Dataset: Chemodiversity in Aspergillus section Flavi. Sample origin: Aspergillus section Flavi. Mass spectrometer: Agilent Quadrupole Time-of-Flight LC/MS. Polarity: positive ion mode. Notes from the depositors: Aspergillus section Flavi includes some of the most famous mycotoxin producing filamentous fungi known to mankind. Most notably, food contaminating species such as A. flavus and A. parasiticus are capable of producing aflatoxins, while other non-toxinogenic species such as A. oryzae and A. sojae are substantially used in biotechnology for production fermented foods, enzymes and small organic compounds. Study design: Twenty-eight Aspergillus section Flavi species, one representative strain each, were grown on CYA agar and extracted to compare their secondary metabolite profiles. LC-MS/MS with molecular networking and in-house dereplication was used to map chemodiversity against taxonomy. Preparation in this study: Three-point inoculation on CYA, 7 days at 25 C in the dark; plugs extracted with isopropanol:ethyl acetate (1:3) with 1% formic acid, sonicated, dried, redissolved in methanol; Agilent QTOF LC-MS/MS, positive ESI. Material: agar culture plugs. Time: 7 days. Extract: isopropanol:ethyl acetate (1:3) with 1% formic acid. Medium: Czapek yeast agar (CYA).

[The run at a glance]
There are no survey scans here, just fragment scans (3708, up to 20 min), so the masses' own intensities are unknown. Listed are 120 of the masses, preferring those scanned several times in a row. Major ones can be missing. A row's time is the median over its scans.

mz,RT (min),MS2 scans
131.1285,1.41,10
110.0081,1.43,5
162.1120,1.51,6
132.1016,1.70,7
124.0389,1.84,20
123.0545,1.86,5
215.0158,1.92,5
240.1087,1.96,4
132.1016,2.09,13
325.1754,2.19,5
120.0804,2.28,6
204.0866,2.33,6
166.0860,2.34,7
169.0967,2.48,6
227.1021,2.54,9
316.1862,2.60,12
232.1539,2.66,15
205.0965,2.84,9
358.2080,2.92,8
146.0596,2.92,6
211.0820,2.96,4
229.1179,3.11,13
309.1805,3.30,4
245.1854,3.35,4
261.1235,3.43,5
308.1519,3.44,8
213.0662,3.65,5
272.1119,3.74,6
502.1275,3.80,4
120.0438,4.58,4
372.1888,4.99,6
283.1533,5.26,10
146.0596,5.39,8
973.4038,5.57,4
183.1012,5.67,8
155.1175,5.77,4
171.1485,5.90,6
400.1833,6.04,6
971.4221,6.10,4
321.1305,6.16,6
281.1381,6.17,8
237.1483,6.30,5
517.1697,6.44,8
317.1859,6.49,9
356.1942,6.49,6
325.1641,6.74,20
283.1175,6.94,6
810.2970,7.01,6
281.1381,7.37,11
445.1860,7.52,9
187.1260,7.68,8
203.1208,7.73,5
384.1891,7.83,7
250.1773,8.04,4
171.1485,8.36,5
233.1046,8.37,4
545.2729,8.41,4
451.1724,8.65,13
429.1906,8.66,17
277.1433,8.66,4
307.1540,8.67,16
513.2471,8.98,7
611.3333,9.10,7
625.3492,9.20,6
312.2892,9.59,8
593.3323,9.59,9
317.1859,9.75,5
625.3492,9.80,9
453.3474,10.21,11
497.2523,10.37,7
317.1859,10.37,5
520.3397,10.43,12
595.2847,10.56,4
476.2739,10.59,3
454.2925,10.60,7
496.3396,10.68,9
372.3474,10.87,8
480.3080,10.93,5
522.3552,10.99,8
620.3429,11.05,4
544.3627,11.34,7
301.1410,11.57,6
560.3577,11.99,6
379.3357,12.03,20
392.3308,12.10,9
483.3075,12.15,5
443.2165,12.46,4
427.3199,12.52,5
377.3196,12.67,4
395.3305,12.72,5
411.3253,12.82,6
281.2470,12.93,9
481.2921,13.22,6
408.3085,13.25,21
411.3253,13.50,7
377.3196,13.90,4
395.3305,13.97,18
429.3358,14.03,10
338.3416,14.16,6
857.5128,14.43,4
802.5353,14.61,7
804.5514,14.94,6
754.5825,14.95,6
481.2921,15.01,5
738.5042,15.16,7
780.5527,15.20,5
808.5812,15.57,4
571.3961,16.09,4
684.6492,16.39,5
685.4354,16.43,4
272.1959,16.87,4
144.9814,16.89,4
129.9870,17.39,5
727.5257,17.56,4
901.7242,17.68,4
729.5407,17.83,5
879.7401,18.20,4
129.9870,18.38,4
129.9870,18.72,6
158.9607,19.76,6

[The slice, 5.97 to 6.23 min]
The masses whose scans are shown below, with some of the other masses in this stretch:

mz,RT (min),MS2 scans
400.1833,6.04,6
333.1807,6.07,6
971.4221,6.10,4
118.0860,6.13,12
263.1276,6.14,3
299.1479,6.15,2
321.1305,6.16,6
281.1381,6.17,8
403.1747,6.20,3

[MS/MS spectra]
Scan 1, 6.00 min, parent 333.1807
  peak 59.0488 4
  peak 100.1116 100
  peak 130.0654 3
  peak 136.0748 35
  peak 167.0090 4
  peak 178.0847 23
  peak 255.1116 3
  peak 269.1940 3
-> Tentative formulas, best first: C18H25N2O4+, score 0.66. If right, neutral C18H24N2O4, [M+H]+. Under C18H25N2O4+: peaks explained: 136.0748 C8H10NO+, 100.1116 C6H14N+.

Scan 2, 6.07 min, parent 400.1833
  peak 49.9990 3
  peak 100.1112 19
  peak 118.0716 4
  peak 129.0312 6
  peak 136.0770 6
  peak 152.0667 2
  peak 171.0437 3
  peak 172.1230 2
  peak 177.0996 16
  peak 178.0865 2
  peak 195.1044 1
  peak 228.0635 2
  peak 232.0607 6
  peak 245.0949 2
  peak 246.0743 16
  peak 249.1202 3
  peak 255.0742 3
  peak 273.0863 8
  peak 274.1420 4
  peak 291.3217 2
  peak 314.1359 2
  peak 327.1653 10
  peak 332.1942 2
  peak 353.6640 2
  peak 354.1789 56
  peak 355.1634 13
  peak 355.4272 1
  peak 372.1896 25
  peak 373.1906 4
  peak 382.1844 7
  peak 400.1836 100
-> C19H27N3NaO5+; most likely C19H27N3O5 as [M+Na]+. No structure assigned. (p = 0.81). Likely class: Carboxylic acids and derivatives.
Peak formulas, by exact mass: 100.1112 = C6H14N+; 129.0312 = C7H6NaO+; 171.0437 = C11H7O2+; 177.0996 = C8H14N2NaO+; 178.0865 = C10H12NO2+; 232.0607 = C12H10NO4+; 249.1202 = C11H18N2NaO3+; 255.0742 = C12H12N2NaO3+; 273.0863 = C14H13N2O4+; 327.1653 = C17H24N2NaO3+ (loss of C2H3NO2); 354.1789 = C18H25N3NaO3+ (loss of CH2O2); 355.1634 = C18H24N2NaO4+ (loss of CH3NO); 372.1896 = C18H27N3NaO4+ (loss of CO); 400.1836 = precursor

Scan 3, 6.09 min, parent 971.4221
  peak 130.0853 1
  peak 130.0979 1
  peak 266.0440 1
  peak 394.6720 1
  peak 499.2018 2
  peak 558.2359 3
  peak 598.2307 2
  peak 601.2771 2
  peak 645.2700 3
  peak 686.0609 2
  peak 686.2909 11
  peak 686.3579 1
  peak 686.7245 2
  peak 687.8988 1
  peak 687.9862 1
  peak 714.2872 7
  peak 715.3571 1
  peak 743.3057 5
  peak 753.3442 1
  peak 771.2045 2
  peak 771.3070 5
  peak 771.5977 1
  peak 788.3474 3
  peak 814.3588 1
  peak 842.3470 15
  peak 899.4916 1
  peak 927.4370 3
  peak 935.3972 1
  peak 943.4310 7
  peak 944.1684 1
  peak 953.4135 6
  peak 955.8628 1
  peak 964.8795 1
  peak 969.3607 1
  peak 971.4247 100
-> Losses from the precursor: H2O to 953.4135, CO to 943.4310.

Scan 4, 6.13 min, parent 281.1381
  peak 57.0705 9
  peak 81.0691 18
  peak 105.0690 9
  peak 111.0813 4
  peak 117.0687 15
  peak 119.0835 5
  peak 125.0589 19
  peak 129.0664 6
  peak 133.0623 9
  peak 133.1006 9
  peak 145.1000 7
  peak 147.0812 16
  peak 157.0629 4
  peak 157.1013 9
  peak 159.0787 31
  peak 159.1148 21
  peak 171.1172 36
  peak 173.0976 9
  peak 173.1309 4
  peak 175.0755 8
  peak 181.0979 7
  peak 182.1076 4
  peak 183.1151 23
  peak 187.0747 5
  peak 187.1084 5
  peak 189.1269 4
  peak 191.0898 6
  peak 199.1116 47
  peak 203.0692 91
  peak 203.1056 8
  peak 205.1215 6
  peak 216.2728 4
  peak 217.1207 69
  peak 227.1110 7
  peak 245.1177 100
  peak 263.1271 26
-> Ion formula C15H21O5+; adduct and structure open. (p = 1.00). Likely class: Prenol lipids.
Peak formulas, by exact mass: 57.0705 = C4H9+; 81.0691 = C6H9+; 105.0690 = C8H9+; 117.0687 = C9H9+; 125.0589 = C7H9O2+; 133.1006 = C10H13+; 145.1000 = C11H13+; 157.1013 = C12H13+; 171.1172 = C13H15+; 175.0755 = C11H11O2+; 187.0747 = C12H11O2+; 199.1116 = C14H15O+; 203.0692 = C12H11O3+; 203.1056 = C13H15O2+ (loss of C2H6O3); 205.1215 = C13H17O2+ (loss of C2H4O3); 217.1207 = C14H17O2+ (loss of CH2O2 + H2O); 245.1177 = C15H17O3+ (loss of 2 H2O); 263.1271 = C15H19O4+ (loss of H2O)

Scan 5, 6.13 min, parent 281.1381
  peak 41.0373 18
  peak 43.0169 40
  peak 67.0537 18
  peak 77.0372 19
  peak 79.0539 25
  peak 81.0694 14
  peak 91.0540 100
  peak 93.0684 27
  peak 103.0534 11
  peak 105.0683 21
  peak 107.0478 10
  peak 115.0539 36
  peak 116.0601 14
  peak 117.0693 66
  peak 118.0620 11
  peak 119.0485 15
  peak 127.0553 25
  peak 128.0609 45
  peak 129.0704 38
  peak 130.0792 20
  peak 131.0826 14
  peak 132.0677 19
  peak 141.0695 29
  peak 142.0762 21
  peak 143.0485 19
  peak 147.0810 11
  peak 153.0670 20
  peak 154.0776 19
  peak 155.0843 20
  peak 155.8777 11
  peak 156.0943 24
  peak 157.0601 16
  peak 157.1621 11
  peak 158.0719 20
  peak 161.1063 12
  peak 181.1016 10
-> Ion formula C15H21O5+; adduct and structure open. (p = 1.00).
Peak formulas, by exact mass: 43.0169 = C2H3O+; 67.0537 = C5H7+; 79.0539 = C6H7+; 81.0694 = C6H9+; 91.0540 = C7H7+; 103.0534 = C8H7+; 115.0539 = C9H7+; 117.0693 = C9H9+; 119.0485 = C8H7O+; 128.0609 = C10H8+•; 129.0704 = C10H9+; 141.0695 = C11H9+; 143.0485 = C10H7O+; 147.0810 = C10H11O+; 154.0776 = C12H10+•; 155.0843 = C12H11+; 158.0719 = C11H10O+•; 181.1016 = C14H13+

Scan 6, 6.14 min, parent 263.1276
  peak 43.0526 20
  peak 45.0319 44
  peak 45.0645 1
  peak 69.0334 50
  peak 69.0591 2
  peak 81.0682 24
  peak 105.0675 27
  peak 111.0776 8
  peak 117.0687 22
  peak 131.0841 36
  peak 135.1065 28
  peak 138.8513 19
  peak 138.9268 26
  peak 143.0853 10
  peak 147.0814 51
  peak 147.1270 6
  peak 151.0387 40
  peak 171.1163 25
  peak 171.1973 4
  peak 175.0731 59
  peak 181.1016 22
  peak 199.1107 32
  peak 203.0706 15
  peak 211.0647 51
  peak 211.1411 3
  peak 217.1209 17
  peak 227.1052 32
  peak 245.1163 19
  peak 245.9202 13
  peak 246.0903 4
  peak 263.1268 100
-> C15H19O4+; most likely C15H18O4 as [M+H]+. No structure assigned.

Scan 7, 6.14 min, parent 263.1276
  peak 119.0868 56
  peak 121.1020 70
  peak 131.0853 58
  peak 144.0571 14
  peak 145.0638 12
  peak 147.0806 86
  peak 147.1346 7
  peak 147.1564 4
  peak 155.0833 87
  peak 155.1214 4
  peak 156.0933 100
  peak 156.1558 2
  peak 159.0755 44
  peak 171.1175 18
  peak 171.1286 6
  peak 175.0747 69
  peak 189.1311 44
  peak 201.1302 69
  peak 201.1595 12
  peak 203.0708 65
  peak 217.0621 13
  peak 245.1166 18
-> Ion formula C15H19O4+; adduct and structure open. (p = 0.96).
Peak formulas, by exact mass: 131.0853 = C10H11+; 144.0571 = C10H8O+•; 145.0638 = C10H9O+; 147.0806 = C10H11O+; 156.0933 = C12H12+•; 175.0747 = C11H11O2+ (loss of C4H8O2); 203.0708 = C12H11O3+ (loss of C3H8O); 245.1166 = C15H17O3+ (loss of H2O)

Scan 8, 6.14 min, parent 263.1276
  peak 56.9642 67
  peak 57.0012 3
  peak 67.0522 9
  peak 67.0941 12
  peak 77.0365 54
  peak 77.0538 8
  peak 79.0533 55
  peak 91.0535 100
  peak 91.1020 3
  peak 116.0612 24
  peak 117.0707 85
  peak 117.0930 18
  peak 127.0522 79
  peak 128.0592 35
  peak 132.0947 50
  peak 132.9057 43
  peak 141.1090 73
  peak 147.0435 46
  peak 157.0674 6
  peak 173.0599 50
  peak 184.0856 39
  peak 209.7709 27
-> Ion formula C15H19O4+; adduct and structure open. Some main peaks are unassigned, so the spectrum may be mixed.

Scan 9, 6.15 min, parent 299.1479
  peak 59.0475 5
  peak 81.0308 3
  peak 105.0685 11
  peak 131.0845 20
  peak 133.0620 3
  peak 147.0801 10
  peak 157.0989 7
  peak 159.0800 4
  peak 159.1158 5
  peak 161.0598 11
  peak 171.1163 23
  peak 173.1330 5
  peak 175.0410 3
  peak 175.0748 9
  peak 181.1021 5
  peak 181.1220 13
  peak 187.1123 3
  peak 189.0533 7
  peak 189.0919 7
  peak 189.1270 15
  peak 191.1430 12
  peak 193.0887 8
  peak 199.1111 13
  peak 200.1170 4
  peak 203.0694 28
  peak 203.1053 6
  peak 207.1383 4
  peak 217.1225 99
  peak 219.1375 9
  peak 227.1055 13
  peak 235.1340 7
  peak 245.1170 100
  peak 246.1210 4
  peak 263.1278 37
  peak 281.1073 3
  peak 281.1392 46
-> Level 3: related to the [M+H]+ ion of tagitinin A, C=C1C(=O)OC2CC(C)C3(O)CC(O)C(C)(CC(OC(=O)C(C)C)C12)O3, with -C4H6O (-70.0419 Da). Ion C15H23O6+, neutral C15H22O6. Treat the relationship as a lead only.
Peak formulas, by exact mass: 131.0845 = C10H11+; 147.0801 = C10H11O+; 171.1163 = C13H15+; 189.1270 = C13H17O+; 199.1111 = C14H15O+; 203.1053 = C13H15O2+; 217.1225 = C14H17O2+; 227.1055 = C15H15O2+; 245.1170 = C15H17O3+ (loss of 3 H2O); 263.1278 = C15H19O4+ (loss of 2 H2O); 281.1392 = C15H21O5+ (loss of H2O)

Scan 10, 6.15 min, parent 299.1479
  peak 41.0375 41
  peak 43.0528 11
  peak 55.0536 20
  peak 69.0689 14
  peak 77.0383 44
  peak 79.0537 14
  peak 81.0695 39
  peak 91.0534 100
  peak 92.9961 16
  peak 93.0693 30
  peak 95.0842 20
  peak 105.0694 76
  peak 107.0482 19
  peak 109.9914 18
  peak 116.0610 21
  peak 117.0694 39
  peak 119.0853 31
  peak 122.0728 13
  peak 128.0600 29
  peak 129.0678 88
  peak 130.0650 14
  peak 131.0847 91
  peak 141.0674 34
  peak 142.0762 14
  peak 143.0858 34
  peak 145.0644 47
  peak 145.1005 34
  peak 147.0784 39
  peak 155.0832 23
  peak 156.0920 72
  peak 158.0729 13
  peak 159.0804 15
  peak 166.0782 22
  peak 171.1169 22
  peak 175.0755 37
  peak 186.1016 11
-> C15H23O6+; most likely C15H22O6 as [M+H]+. No structure assigned. (p = 0.95). Likely class: Prenol lipids.
Peak formulas, by exact mass: 41.0375 = C3H5+; 55.0536 = C4H7+; 69.0689 = C5H9+; 77.0383 = C6H5+; 79.0537 = C6H7+; 81.0695 = C6H9+; 91.0534 = C7H7+; 93.0693 = C7H9+; 105.0694 = C8H9+; 107.0482 = C7H7O+; 116.0610 = C9H8+•; 117.0694 = C9H9+; 119.0853 = C9H11+; 122.0728 = C8H10O+•; 131.0847 = C10H11+; 143.0858 = C11H11+; 145.0644 = C10H9O+; 145.1005 = C11H13+; 158.0729 = C11H10O+•; 159.0804 = C11H11O+; 166.0782 = C13H10+•; 171.1169 = C13H15+

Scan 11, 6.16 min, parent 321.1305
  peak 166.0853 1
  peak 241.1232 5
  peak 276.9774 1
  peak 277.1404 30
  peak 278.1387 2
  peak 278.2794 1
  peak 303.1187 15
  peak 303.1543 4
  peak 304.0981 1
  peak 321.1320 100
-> Elutes with scan 9, and together they fit one molecule, C15H22O6, as [M+H]+ there and [M+Na]+ here. That would make the ion C15H22NaO6+.
Peak formulas, by exact mass: 277.1404 = C14H22NaO4+ (loss of CO2); 303.1187 = C15H20NaO5+ (loss of H2O); 321.1320 = precursor

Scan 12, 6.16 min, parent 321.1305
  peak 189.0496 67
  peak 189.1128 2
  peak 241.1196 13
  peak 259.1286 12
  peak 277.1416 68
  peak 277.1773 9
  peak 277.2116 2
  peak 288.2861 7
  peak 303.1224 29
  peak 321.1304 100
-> Elutes with scan 9, and the two masses fit one molecule, C15H22O6, as [M+H]+ there and [M+Na]+ here. The ion is then C15H22NaO6+.

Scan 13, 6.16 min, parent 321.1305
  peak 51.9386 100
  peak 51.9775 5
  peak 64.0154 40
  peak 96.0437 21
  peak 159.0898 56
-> Comes out with scan 9, and the two masses fit one molecule, C15H22O6, as [M+H]+ there and [M+Na]+ here. The ion is then C15H22NaO6+.

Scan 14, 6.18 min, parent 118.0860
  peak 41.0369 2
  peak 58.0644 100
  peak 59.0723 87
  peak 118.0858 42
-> Ion formula C5H12NO2+; adduct and structure open. (p = 1.00). Likely class: Carboxylic acids and derivatives.
Peak formulas, by exact mass: 58.0644 = C3H8N+ (loss of C2H4O2); 118.0858 = precursor

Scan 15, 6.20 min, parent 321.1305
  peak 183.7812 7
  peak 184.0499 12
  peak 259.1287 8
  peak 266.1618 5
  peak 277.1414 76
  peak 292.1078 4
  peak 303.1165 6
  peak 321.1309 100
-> Comes out with scan 9, and together they fit one molecule, C15H22O6, as [M+H]+ there and [M+Na]+ here. The ion is then C15H22NaO6+.
Peak formulas, by exact mass: 259.1287 = C14H20NaO3+ (loss of CH2O3); 277.1414 = C14H22NaO4+ (loss of CO2); 321.1309 = precursor

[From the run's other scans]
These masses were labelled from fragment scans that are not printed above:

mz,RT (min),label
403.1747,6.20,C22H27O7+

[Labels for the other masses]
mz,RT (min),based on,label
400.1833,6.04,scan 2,probably C19H27N3O5 [M+Na]+
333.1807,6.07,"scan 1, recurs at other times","no label (perhaps background, or a peak's tail)"
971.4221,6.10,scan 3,no label
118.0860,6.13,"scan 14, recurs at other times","C5H12NO2+ (perhaps background, or a peak's tail)"
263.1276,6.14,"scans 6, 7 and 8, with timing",probably [M+H-2H2O]+ of the molecule that gives 299.1479 (C15H22O6)
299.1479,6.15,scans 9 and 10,probably C15H22O6 [M+H]+
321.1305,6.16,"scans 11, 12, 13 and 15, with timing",probably [M+Na]+ of the molecule that gives 299.1479 (C15H22O6)
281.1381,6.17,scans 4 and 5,C15H21O5+

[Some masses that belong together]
- At 6.15 min, 3 masses probably come from one molecule, C15H22O6: 299.1479 [M+H]+, 321.1305 [M+Na]+ and 263.1276 [M+H-2H2O]+.